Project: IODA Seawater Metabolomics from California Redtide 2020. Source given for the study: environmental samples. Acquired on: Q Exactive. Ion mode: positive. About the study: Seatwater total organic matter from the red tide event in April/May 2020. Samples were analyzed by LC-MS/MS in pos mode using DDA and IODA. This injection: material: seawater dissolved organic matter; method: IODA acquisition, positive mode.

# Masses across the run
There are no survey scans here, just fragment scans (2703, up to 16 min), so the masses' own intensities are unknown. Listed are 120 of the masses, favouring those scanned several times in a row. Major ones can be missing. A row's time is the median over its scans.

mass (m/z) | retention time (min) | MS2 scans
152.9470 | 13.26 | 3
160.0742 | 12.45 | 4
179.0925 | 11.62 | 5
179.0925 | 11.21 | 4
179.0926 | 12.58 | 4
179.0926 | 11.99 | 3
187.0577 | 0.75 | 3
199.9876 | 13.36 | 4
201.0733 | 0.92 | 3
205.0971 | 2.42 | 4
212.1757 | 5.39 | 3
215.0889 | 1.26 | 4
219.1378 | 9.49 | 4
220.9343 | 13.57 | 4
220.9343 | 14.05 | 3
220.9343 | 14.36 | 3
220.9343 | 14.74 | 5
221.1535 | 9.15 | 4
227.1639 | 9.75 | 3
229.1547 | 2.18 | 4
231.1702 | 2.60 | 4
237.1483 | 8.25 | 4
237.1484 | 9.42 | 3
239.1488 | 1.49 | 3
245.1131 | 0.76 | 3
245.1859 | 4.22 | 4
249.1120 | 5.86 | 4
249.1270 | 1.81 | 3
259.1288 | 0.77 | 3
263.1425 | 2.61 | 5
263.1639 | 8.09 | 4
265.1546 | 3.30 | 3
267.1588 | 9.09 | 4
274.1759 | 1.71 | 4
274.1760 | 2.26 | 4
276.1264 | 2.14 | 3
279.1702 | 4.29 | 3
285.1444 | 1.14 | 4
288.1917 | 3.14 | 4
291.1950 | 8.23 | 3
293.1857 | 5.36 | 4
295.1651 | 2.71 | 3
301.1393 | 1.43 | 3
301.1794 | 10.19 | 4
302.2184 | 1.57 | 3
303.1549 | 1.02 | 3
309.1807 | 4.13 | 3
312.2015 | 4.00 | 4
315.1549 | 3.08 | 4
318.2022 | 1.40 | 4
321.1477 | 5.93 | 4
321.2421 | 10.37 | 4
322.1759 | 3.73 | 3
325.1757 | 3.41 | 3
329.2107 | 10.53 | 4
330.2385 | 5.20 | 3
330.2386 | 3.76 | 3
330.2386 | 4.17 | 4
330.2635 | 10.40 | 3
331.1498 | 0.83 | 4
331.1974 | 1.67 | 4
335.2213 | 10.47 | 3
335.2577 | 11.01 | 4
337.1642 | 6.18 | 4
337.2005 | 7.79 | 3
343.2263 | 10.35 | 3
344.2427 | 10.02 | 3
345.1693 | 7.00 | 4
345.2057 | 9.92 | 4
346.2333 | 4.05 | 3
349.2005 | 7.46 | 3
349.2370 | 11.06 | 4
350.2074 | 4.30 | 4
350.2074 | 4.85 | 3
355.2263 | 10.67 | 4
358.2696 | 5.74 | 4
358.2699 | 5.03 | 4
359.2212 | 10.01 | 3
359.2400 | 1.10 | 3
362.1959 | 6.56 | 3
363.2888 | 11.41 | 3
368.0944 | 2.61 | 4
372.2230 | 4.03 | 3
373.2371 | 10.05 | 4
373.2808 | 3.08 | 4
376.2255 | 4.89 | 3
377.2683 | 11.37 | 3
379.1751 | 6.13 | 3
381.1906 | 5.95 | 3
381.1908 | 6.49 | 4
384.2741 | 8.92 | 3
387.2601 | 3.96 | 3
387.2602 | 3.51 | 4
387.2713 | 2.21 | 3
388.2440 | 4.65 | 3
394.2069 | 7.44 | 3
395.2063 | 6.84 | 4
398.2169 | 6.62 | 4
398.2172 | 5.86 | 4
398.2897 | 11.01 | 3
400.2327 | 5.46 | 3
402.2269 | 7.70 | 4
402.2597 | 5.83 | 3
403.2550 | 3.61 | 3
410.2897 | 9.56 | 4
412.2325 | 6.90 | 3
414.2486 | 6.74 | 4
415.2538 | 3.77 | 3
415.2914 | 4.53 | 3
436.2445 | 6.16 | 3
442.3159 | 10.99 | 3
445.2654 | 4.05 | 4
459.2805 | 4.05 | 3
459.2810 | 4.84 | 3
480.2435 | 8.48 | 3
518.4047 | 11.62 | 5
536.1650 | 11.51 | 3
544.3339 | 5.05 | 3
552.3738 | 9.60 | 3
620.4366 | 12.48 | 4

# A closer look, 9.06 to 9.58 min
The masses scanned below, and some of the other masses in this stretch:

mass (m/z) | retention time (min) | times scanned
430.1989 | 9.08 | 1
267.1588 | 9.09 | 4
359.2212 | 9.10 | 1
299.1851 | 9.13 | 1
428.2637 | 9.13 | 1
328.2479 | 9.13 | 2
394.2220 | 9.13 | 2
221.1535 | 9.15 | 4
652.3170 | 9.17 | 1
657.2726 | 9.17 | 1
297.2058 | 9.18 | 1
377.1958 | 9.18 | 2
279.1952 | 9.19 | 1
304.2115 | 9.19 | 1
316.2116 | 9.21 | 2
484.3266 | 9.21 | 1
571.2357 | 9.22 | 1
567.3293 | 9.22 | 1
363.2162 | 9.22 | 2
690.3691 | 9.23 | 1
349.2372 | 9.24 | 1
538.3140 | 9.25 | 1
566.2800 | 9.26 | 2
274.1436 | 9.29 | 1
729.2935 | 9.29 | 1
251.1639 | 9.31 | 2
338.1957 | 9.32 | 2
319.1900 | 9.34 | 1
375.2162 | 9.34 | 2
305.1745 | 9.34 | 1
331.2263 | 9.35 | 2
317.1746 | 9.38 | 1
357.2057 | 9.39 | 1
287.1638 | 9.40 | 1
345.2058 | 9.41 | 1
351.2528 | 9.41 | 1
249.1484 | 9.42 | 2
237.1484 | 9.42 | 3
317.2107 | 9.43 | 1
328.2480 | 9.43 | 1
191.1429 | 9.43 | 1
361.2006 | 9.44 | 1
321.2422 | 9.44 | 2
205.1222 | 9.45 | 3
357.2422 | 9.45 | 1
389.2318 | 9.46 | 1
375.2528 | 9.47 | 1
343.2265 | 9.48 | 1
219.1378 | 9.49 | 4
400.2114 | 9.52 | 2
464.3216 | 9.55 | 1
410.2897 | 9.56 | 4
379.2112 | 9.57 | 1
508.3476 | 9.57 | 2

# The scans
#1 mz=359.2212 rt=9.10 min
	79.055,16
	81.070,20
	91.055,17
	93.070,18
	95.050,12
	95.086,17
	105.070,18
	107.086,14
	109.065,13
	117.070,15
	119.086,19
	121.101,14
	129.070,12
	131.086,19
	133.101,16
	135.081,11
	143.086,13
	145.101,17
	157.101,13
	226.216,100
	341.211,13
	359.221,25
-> [M+H]+ of C22H30O4; best candidate, uncertain: Canrenoic acid, CC12CCC(=O)C=C1C=CC1C2CCC2(C)C1CCC2(O)CCC(=O)O. Confidence 0.61.
Assigned peaks: 79.055 = C6H7+; 81.070 = C6H9+; 91.055 = C7H7+; 93.070 = C7H9+; 95.050 = C6H7O+; 95.086 = C7H11+; 105.070 = C8H9+; 107.086 = C8H11+; 109.065 = C7H9O+; 117.070 = C9H9+; 119.086 = C9H11+; 129.070 = C10H9+; 143.086 = C11H11+; 157.101 = C12H13+; 341.211 = C22H29O3+ (H2O lost); 359.221 = precursor
Candidates for C22H30O4 [M+H]+, with the chance of each: Canrenoic acid, CC12CCC(=O)C=C1C=CC1C2CCC2(C)C1CCC2(O)CCC(=O)O, p=61%; 4-epi-4-A4-NeuroP, CCC=CCC=CCC=CCC1C=CC(=O)C1C=CC(O)CCC(=O)O, p=3%; not listed, p=36%

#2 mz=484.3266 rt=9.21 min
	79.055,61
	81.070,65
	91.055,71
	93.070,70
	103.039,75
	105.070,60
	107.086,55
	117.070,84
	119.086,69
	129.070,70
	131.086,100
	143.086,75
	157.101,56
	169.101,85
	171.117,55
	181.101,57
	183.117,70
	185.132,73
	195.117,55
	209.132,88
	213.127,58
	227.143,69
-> Ion C26H46NO7+, likely [M+NH4]+ of C26H42O7; structure open. Confidence 0.77.
Assigned peaks: 79.055 = C6H7+; 81.070 = C6H9+; 91.055 = C7H7+; 93.070 = C7H9+; 103.039 = C4H7O3+; 105.070 = C8H9+; 107.086 = C8H11+; 117.070 = C9H9+; 119.086 = C9H11+; 129.070 = C10H9+; 143.086 = C11H11+; 157.101 = C12H13+; 169.101 = C13H13+; 171.117 = C13H15+; 181.101 = C14H13+; 183.117 = C14H15+; 185.132 = C14H17+; 195.117 = C15H15+; 209.132 = C16H17+; 213.127 = C15H17O+; 227.143 = C16H19O+

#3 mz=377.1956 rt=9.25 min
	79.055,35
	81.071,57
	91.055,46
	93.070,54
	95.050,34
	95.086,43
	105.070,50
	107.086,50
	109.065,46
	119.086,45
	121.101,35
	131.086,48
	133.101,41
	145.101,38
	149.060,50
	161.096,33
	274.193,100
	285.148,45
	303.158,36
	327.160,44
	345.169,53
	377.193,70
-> Mass differences fit CH4O to 345.169. Fragments with one fitting formula: 119.086 C9H11+, 109.065 C7H9O+, 107.086 C8H11+, 105.070 C8H9+, 95.086 C7H11+, 95.050 C6H7O+, 93.070 C7H9+, 91.055 C7H7+. Formula: undetermined. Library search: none.

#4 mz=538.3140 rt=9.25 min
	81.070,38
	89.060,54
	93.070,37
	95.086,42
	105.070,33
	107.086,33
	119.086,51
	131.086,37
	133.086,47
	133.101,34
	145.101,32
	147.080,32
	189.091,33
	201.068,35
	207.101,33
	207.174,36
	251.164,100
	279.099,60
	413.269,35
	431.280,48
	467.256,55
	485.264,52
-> Tentative formulas, best first: C25H49NO9P+ 0.57. If right, neutral C25H48NO9P, [M+H]+. If C25H49NO9P+: fragment formulas: 467.256 C25H40O6P+, 279.099 C11H20O6P+, 251.164 C15H23O3+, 207.174 C14H23O+, 207.101 C12H15O3+, 201.068 C9H14O3P+, 189.091 C12H13O2+, 147.080 C10H11O+, 119.086 C9H11+, 107.086 C8H11+, 105.070 C8H9+, 95.086 C7H11+, 93.070 C7H9+, 89.060 C4H9O2+, 81.070 C6H9+. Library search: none.

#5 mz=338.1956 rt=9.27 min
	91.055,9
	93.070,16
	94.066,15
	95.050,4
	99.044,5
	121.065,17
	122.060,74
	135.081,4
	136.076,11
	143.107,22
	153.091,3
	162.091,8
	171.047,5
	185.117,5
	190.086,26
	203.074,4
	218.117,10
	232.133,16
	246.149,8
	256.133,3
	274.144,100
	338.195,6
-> Ion C18H28NO5+, likely [M+H]+ of C18H27NO5; structure open. Confidence 0.79.
Assigned peaks: 91.055 = C7H7+; 93.070 = C7H9+; 94.066 = C6H8N+; 99.044 = C5H7O2+; 121.065 = C8H9O+; 122.060 = C7H8NO+; 136.076 = C8H10NO+; 143.107 = C8H15O2+; 162.091 = C10H12NO+; 185.117 = C10H17O3+; 190.086 = C11H12NO2+; 218.117 = C13H16NO2+; 232.133 = C14H18NO2+; 246.149 = C15H20NO2+ (C3H8O3 lost); 274.144 = C16H20NO3+; 338.195 = precursor

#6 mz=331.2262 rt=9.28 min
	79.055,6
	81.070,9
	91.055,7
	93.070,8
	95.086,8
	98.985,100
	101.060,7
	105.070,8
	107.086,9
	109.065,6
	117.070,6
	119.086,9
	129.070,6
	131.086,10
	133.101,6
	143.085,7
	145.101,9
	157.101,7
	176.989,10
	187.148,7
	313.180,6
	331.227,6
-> The ion is C21H31O3+. Much of the strong signal is not assigned to this ion.

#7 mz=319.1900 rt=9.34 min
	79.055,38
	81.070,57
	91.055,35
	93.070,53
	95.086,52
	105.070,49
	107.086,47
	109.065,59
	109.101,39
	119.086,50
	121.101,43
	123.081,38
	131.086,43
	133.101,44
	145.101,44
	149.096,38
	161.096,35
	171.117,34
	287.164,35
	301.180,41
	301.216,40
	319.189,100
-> The ion is C19H27O4+. Confidence 0.93.
Assigned peaks: 79.055 = C6H7+; 81.070 = C6H9+; 91.055 = C7H7+; 93.070 = C7H9+; 95.086 = C7H11+; 105.070 = C8H9+; 107.086 = C8H11+; 109.065 = C7H9O+; 109.101 = C8H13+; 119.086 = C9H11+; 149.096 = C10H13O+; 161.096 = C11H13O+; 171.117 = C13H15+; 287.164 = C18H23O3+ (CH4O lost); 301.180 = C19H25O3+ (H2O lost); 319.189 = precursor

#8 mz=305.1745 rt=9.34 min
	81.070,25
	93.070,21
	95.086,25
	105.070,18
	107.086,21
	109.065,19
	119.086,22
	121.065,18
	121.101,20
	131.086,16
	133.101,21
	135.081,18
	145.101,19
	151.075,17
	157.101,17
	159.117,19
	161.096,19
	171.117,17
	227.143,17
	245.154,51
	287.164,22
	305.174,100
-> The ion is C18H25O4+. Confidence 0.99.
Assigned peaks: 81.070 = C6H9+; 93.070 = C7H9+; 95.086 = C7H11+; 105.070 = C8H9+; 107.086 = C8H11+; 109.065 = C7H9O+; 119.086 = C9H11+; 121.065 = C8H9O+; 151.075 = C9H11O2+; 157.101 = C12H13+; 159.117 = C12H15+; 161.096 = C11H13O+; 171.117 = C13H15+; 227.143 = C16H19O+ (C2H6O3 lost); 245.154 = C16H21O2+ (C2H4O2 lost); 287.164 = C18H23O3+ (H2O lost); 305.174 = precursor

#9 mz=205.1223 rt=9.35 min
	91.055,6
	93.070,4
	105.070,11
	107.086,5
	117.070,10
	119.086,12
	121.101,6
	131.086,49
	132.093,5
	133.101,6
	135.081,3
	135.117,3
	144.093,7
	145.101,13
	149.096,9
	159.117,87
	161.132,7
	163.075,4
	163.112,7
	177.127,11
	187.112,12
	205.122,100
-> The ion is C13H17O2+. Confidence 1.00.
Assigned peaks: 91.055 = C7H7+; 93.070 = C7H9+; 105.070 = C8H9+; 107.086 = C8H11+ (C5H6O2 lost); 117.070 = C9H9+ (C4H8O2 lost); 119.086 = C9H11+ (C4H6O2 lost); 149.096 = C10H13O+ (C3H4O lost); 159.117 = C12H15+ (CH2O2 lost); 161.132 = C12H17+ (CO2 lost); 163.075 = C10H11O2+ (C3H6 lost); 163.112 = C11H15O+ (C2H2O lost); 177.127 = C12H17O+ (CO lost); 187.112 = C13H15O+ (H2O lost); 205.122 = precursor

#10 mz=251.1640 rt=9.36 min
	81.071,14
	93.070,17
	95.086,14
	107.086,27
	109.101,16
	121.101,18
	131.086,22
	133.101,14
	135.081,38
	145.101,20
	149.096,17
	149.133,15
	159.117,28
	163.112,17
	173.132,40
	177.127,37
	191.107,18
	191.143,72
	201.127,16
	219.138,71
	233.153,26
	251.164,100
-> Ion C15H23O3+, likely [M+H]+ of C15H22O3; structure open. Confidence 0.97.
Assigned peaks: 81.071 = C6H9+; 93.070 = C7H9+; 95.086 = C7H11+; 107.086 = C8H11+; 109.101 = C8H13+; 149.096 = C10H13O+; 149.133 = C11H17+; 159.117 = C12H15+ (C3H8O3 lost); 163.112 = C11H15O+ (C4H8O2 lost); 173.132 = C13H17+ (C2H6O3 lost); 177.127 = C12H17O+ (C3H6O2 lost); 191.107 = C12H15O2+ (C3H8O lost); 191.143 = C13H19O+ (C2H4O2 lost); 201.127 = C14H17O+; 219.138 = C14H19O2+ (CH4O lost); 233.153 = C15H21O2+ (H2O lost); 251.164 = precursor

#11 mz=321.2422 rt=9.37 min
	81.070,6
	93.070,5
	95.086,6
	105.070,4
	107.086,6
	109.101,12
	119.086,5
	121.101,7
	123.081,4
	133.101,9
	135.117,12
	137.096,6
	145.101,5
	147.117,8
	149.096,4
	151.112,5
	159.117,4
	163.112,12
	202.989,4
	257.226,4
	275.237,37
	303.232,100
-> Ion C20H33O3+, likely [M+H]+ of C20H32O3; structure open. Confidence 0.89.
Assigned peaks: 81.070 = C6H9+; 93.070 = C7H9+; 95.086 = C7H11+; 107.086 = C8H11+; 109.101 = C8H13+; 119.086 = C9H11+; 135.117 = C10H15+; 137.096 = C9H13O+; 147.117 = C11H15+; 151.112 = C10H15O+; 163.112 = C11H15O+; 275.237 = C19H31O+ (CH2O2 lost); 303.232 = C20H31O2+ (H2O lost)
Candidates for C20H32O3 [M+H]+, with the chance of each: 12,15-Epoxy-13,14-dimethyloctadeca-12,14,16-trienoic acid, CC=Cc1oc(CCCCCCCCCCC(=O)O)c(C)c1C, p=37%; 6-Oxocativic acid, CC1=CC(=O)C2C(C)(C)CCCC2(C)C1CCC(C)CC(=O)O, p=6%; not listed, p=57%

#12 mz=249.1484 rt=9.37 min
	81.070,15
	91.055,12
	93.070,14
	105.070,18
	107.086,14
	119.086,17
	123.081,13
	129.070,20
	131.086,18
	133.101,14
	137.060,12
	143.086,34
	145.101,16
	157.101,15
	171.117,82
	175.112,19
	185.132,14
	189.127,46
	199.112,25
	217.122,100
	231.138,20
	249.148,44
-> The ion is C15H21O3+. Confidence 1.00.
Assigned peaks: 81.070 = C6H9+; 91.055 = C7H7+; 93.070 = C7H9+; 105.070 = C8H9+; 107.086 = C8H11+; 119.086 = C9H11+; 129.070 = C10H9+; 137.060 = C8H9O2+; 143.086 = C11H11+; 157.101 = C12H13+ (C3H8O3 lost); 171.117 = C13H15+ (C2H6O3 lost); 175.112 = C12H15O+ (C3H6O2 lost); 185.132 = C14H17+ (CH2O2 + H2O lost); 189.127 = C13H17O+ (C2H4O2 lost); 199.112 = C14H15O+; 217.122 = C14H17O2+ (CH4O lost); 231.138 = C15H19O2+ (H2O lost); 249.148 = precursor

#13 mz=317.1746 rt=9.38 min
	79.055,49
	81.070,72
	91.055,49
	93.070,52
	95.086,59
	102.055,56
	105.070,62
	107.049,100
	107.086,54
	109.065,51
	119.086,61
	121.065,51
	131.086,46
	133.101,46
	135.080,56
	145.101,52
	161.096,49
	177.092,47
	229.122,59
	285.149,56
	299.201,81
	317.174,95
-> Ion C19H25O4+, likely [M+H]+ of C19H24O4; structure open. Confidence 0.84.
Assigned peaks: 79.055 = C6H7+; 81.070 = C6H9+; 91.055 = C7H7+; 93.070 = C7H9+; 95.086 = C7H11+; 105.070 = C8H9+; 107.049 = C7H7O+; 107.086 = C8H11+; 109.065 = C7H9O+; 119.086 = C9H11+; 121.065 = C8H9O+; 161.096 = C11H13O+; 177.092 = C11H13O2+; 229.122 = C15H17O2+ (C4H8O2 lost); 285.149 = C18H21O3+ (CH4O lost); 317.174 = precursor

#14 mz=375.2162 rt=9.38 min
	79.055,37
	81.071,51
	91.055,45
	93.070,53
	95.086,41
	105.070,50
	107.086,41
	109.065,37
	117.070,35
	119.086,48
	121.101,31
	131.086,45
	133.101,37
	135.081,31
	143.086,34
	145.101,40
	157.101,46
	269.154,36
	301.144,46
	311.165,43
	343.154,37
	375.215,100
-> The ion is C22H31O5+. Confidence 1.00.
Assigned peaks: 79.055 = C6H7+; 81.071 = C6H9+; 91.055 = C7H7+; 93.070 = C7H9+; 95.086 = C7H11+; 105.070 = C8H9+; 107.086 = C8H11+; 109.065 = C7H9O+; 117.070 = C9H9+; 119.086 = C9H11+; 143.086 = C11H11+; 157.101 = C12H13+; 269.154 = C18H21O2+; 301.144 = C18H21O4+ (C4H10O lost); 311.165 = C20H23O3+; 375.215 = precursor

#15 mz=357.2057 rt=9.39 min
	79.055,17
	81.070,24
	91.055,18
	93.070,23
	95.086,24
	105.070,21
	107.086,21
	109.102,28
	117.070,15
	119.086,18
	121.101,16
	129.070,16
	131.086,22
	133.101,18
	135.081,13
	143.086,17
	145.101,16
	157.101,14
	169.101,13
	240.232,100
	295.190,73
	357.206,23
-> The ion is C22H29O4+. Confidence 1.00.
Assigned peaks: 79.055 = C6H7+; 81.070 = C6H9+; 91.055 = C7H7+; 93.070 = C7H9+; 95.086 = C7H11+; 105.070 = C8H9+; 107.086 = C8H11+; 109.102 = C8H13+; 117.070 = C9H9+; 119.086 = C9H11+; 129.070 = C10H9+; 143.086 = C11H11+; 157.101 = C12H13+; 169.101 = C13H13+; 357.206 = precursor

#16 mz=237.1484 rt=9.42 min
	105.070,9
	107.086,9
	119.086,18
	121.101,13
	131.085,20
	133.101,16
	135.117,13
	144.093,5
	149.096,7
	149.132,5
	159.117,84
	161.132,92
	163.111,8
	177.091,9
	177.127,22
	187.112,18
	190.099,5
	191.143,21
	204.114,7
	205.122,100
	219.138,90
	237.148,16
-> Ion C14H21O3+, likely [M+H]+ of C14H20O3; structure open. Confidence 0.90.
Assigned peaks: 105.070 = C8H9+; 107.086 = C8H11+; 119.086 = C9H11+; 135.117 = C10H15+; 149.096 = C10H13O+ (C4H8O2 lost); 149.132 = C11H17+ (C3H4O3 lost); 159.117 = C12H15+ (C2H6O3 lost); 161.132 = C12H17+ (C2H4O3 lost); 163.111 = C11H15O+ (C3H6O2 lost); 177.091 = C11H13O2+ (C3H8O lost); 177.127 = C12H17O+ (C2H4O2 lost); 187.112 = C13H15O+; 191.143 = C13H19O+ (CH2O2 lost); 205.122 = C13H17O2+ (CH4O lost); 219.138 = C14H19O2+ (H2O lost); 237.148 = precursor

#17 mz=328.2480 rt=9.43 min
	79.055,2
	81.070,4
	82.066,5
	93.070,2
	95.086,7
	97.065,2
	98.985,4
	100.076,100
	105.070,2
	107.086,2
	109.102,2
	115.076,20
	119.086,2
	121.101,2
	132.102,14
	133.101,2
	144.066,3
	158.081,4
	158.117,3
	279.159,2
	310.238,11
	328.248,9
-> The ion is C18H34NO4+. Confidence 1.00.
Assigned peaks: 81.070 = C6H9+; 82.066 = C5H8N+; 95.086 = C7H11+; 100.076 = C5H10NO+; 115.076 = C6H11O2+; 132.102 = C6H14NO2+; 158.081 = C7H12NO3+; 310.238 = C18H32NO3+ (H2O lost); 328.248 = precursor

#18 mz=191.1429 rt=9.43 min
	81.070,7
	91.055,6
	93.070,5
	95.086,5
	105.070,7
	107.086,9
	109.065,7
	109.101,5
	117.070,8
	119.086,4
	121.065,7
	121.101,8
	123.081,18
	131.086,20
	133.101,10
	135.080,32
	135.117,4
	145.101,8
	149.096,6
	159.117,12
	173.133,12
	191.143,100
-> The ion is C13H19O+. Confidence 1.00.
Assigned peaks: 81.070 = C6H9+; 91.055 = C7H7+; 93.070 = C7H9+ (C6H10O lost); 95.086 = C7H11+ (C6H8O lost); 105.070 = C8H9+ (C5H10O lost); 107.086 = C8H11+ (C5H8O lost); 109.065 = C7H9O+ (C6H10 lost); 109.101 = C8H13+ (C5H6O lost); 117.070 = C9H9+ (C4H10O lost); 119.086 = C9H11+ (C4H8O lost); 121.065 = C8H9O+ (C5H10 lost); 135.117 = C10H15+ (C3H4O lost); 149.096 = C10H13O+ (C3H6 lost); 159.117 = C12H15+ (CH4O lost); 173.133 = C13H17+ (H2O lost); 191.143 = precursor

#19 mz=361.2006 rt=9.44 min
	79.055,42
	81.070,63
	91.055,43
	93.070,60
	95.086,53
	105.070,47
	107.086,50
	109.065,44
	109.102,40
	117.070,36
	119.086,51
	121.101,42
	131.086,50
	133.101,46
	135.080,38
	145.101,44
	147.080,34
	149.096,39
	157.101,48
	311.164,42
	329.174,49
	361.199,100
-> Tentative: Cortisone (C21H28O5, [M+H]+), CC12CCC(=O)C=C1CCC1C2C(=O)CC2(C)C1CCC2(O)C(=O)CO, or a close isomer. Belongs to Lipids and lipid-like molecules > Steroids and steroid derivatives.
Assigned peaks: 79.055 = C6H7+; 81.070 = C6H9+; 91.055 = C7H7+; 93.070 = C7H9+; 95.086 = C7H11+; 105.070 = C8H9+; 107.086 = C8H11+; 109.065 = C7H9O+; 117.070 = C9H9+; 119.086 = C9H11+; 147.080 = C10H11O+; 149.096 = C10H13O+; 157.101 = C12H13+; 361.199 = precursor

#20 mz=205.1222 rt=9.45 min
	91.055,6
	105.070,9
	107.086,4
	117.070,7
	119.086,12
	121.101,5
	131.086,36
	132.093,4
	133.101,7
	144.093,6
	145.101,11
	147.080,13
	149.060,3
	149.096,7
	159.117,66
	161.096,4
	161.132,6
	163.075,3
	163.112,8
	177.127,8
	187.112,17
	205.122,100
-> The ion is C13H17O2+. Confidence 1.00.
Assigned peaks: 91.055 = C7H7+; 105.070 = C8H9+; 107.086 = C8H11+ (C5H6O2 lost); 117.070 = C9H9+ (C4H8O2 lost); 119.086 = C9H11+ (C4H6O2 lost); 147.080 = C10H11O+ (C3H6O lost); 149.060 = C9H9O2+ (C4H8 lost); 149.096 = C10H13O+ (C3H4O lost); 159.117 = C12H15+ (CH2O2 lost); 161.096 = C11H13O+ (C2H4O lost); 161.132 = C12H17+ (CO2 lost); 163.075 = C10H11O2+ (C3H6 lost); 163.112 = C11H15O+ (C2H2O lost); 177.127 = C12H17O+ (CO lost); 187.112 = C13H15O+ (H2O lost); 205.122 = precursor

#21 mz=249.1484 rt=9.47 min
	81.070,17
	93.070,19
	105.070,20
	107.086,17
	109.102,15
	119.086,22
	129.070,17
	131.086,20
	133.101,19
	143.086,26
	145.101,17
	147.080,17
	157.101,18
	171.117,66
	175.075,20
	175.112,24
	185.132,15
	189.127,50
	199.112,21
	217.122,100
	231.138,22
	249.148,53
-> The ion is C15H21O3+. Confidence 1.00.
Assigned peaks: 81.070 = C6H9+; 93.070 = C7H9+; 105.070 = C8H9+; 107.086 = C8H11+; 109.102 = C8H13+; 119.086 = C9H11+; 129.070 = C10H9+; 143.086 = C11H11+; 147.080 = C10H11O+; 157.101 = C12H13+ (C3H8O3 lost); 171.117 = C13H15+ (C2H6O3 lost); 175.075 = C11H11O2+ (C4H10O lost); 175.112 = C12H15O+ (C3H6O2 lost); 185.132 = C14H17+ (CH2O2 + H2O lost); 189.127 = C13H17O+ (C2H4O2 lost); 199.112 = C14H15O+; 217.122 = C14H17O2+ (CH4O lost); 231.138 = C15H19O2+ (H2O lost); 249.148 = precursor

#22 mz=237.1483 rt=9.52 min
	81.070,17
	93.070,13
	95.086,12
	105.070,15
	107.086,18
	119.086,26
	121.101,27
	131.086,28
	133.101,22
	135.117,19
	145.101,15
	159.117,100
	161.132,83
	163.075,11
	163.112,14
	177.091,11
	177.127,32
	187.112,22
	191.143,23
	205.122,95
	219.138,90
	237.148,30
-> Ion C14H21O3+, likely [M+H]+ of C14H20O3; structure open. Confidence 0.90.
Assigned peaks: 81.070 = C6H9+; 93.070 = C7H9+; 95.086 = C7H11+; 105.070 = C8H9+; 107.086 = C8H11+; 119.086 = C9H11+; 135.117 = C10H15+; 159.117 = C12H15+ (C2H6O3 lost); 161.132 = C12H17+ (C2H4O3 lost); 163.075 = C10H11O2+ (C4H10O lost); 163.112 = C11H15O+ (C3H6O2 lost); 177.091 = C11H13O2+ (C3H8O lost); 177.127 = C12H17O+ (C2H4O2 lost); 187.112 = C13H15O+; 191.143 = C13H19O+ (CH2O2 lost); 205.122 = C13H17O2+ (CH4O lost); 219.138 = C14H19O2+ (H2O lost); 237.148 = precursor

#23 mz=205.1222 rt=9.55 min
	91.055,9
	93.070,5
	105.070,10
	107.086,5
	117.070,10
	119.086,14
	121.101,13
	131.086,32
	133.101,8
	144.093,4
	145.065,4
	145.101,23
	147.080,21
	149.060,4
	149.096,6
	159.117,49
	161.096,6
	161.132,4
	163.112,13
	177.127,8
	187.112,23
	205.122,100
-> The ion is C13H17O2+. Confidence 1.00.
Assigned peaks: 91.055 = C7H7+; 93.070 = C7H9+; 105.070 = C8H9+; 107.086 = C8H11+ (C5H6O2 lost); 117.070 = C9H9+ (C4H8O2 lost); 119.086 = C9H11+ (C4H6O2 lost); 145.065 = C10H9O+ (C3H8O lost); 147.080 = C10H11O+ (C3H6O lost); 149.060 = C9H9O2+ (C4H8 lost); 149.096 = C10H13O+ (C3H4O lost); 159.117 = C12H15+ (CH2O2 lost); 161.096 = C11H13O+ (C2H4O lost); 161.132 = C12H17+ (CO2 lost); 163.112 = C11H15O+ (C2H2O lost); 177.127 = C12H17O+ (CO lost); 187.112 = C13H15O+ (H2O lost); 205.122 = precursor

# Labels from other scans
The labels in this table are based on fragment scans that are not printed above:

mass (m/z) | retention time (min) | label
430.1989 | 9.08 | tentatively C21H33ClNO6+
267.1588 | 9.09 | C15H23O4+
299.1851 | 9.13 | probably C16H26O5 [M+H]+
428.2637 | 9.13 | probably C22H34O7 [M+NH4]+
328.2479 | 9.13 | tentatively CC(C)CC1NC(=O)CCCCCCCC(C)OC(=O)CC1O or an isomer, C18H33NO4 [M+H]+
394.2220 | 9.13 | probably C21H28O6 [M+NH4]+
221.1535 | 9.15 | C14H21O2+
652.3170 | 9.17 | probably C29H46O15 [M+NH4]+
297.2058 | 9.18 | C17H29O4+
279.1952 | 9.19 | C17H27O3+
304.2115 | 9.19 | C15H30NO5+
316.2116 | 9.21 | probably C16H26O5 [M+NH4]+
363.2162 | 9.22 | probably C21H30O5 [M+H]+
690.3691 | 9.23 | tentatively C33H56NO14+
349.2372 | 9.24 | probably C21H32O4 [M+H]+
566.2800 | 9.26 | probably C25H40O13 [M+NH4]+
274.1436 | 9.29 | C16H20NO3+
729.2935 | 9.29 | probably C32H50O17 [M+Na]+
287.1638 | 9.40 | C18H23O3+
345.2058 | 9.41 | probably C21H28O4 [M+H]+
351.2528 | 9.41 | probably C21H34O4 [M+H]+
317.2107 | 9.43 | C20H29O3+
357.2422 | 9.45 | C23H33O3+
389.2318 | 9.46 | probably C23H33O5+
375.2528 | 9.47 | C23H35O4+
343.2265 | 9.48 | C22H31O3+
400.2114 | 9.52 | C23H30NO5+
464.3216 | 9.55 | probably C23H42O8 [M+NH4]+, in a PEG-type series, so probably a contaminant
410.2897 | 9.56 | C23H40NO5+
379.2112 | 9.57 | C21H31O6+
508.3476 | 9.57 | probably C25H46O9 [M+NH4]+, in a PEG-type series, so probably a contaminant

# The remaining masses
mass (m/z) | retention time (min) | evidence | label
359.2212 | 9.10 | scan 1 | tentatively Canrenoic acid, C22H30O4 [M+H]+
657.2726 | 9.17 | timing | probably [M+Na]+ of the molecule that gives 652.3170 (C29H46O15)
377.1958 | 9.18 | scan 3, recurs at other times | unknown (perhaps background, or a peak's tail)
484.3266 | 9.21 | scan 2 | probably C26H42O7 [M+NH4]+
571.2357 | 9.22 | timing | probably [M+Na]+ of the molecule that gives 566.2800 (C25H40O13)
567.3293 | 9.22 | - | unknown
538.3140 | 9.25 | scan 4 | unknown
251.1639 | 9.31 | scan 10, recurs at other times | probably C15H22O3 [M+H]+ (perhaps background, or a peak's tail)
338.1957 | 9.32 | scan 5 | probably C18H27NO5 [M+H]+
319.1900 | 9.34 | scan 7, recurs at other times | C19H27O4+ (perhaps background, or a peak's tail)
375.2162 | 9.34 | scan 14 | C22H31O5+
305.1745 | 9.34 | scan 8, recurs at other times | C18H25O4+ (perhaps background, or a peak's tail)
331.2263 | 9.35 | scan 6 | probably C21H31O3+ (the spectrum may be mixed)
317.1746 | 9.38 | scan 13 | probably C19H24O4 [M+H]+
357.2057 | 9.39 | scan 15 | C22H29O4+
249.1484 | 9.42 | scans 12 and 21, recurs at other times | C15H21O3+ (perhaps background, or a peak's tail)
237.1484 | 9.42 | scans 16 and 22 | probably C14H20O3 [M+H]+
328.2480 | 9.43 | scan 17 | C18H34NO4+
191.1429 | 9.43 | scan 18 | C13H19O+
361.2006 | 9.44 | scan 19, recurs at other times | tentatively Cortisone or an isomer, C21H28O5 [M+H]+ (perhaps background, or a peak's tail)
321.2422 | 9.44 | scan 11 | probably C20H32O3 [M+H]+
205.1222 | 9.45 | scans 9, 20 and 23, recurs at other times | C13H17O2+ (perhaps background, or a peak's tail)
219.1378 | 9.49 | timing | probably [M+H-H2O]+ of the molecule that gives 237.1484 (C14H20O3)

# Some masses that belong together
- At 9.17 min, 2 masses probably come from one molecule, C29H46O15: 652.3170 [M+NH4]+ and 657.2726 [M+Na]+.
- At 9.26 min, 2 masses probably come from one molecule, C25H40O13: 566.2800 [M+NH4]+ and 571.2357 [M+Na]+.
- At 9.42 min, 2 masses probably come from one molecule, C14H20O3: 237.1484 [M+H]+ and 219.1378 [M+H-H2O]+.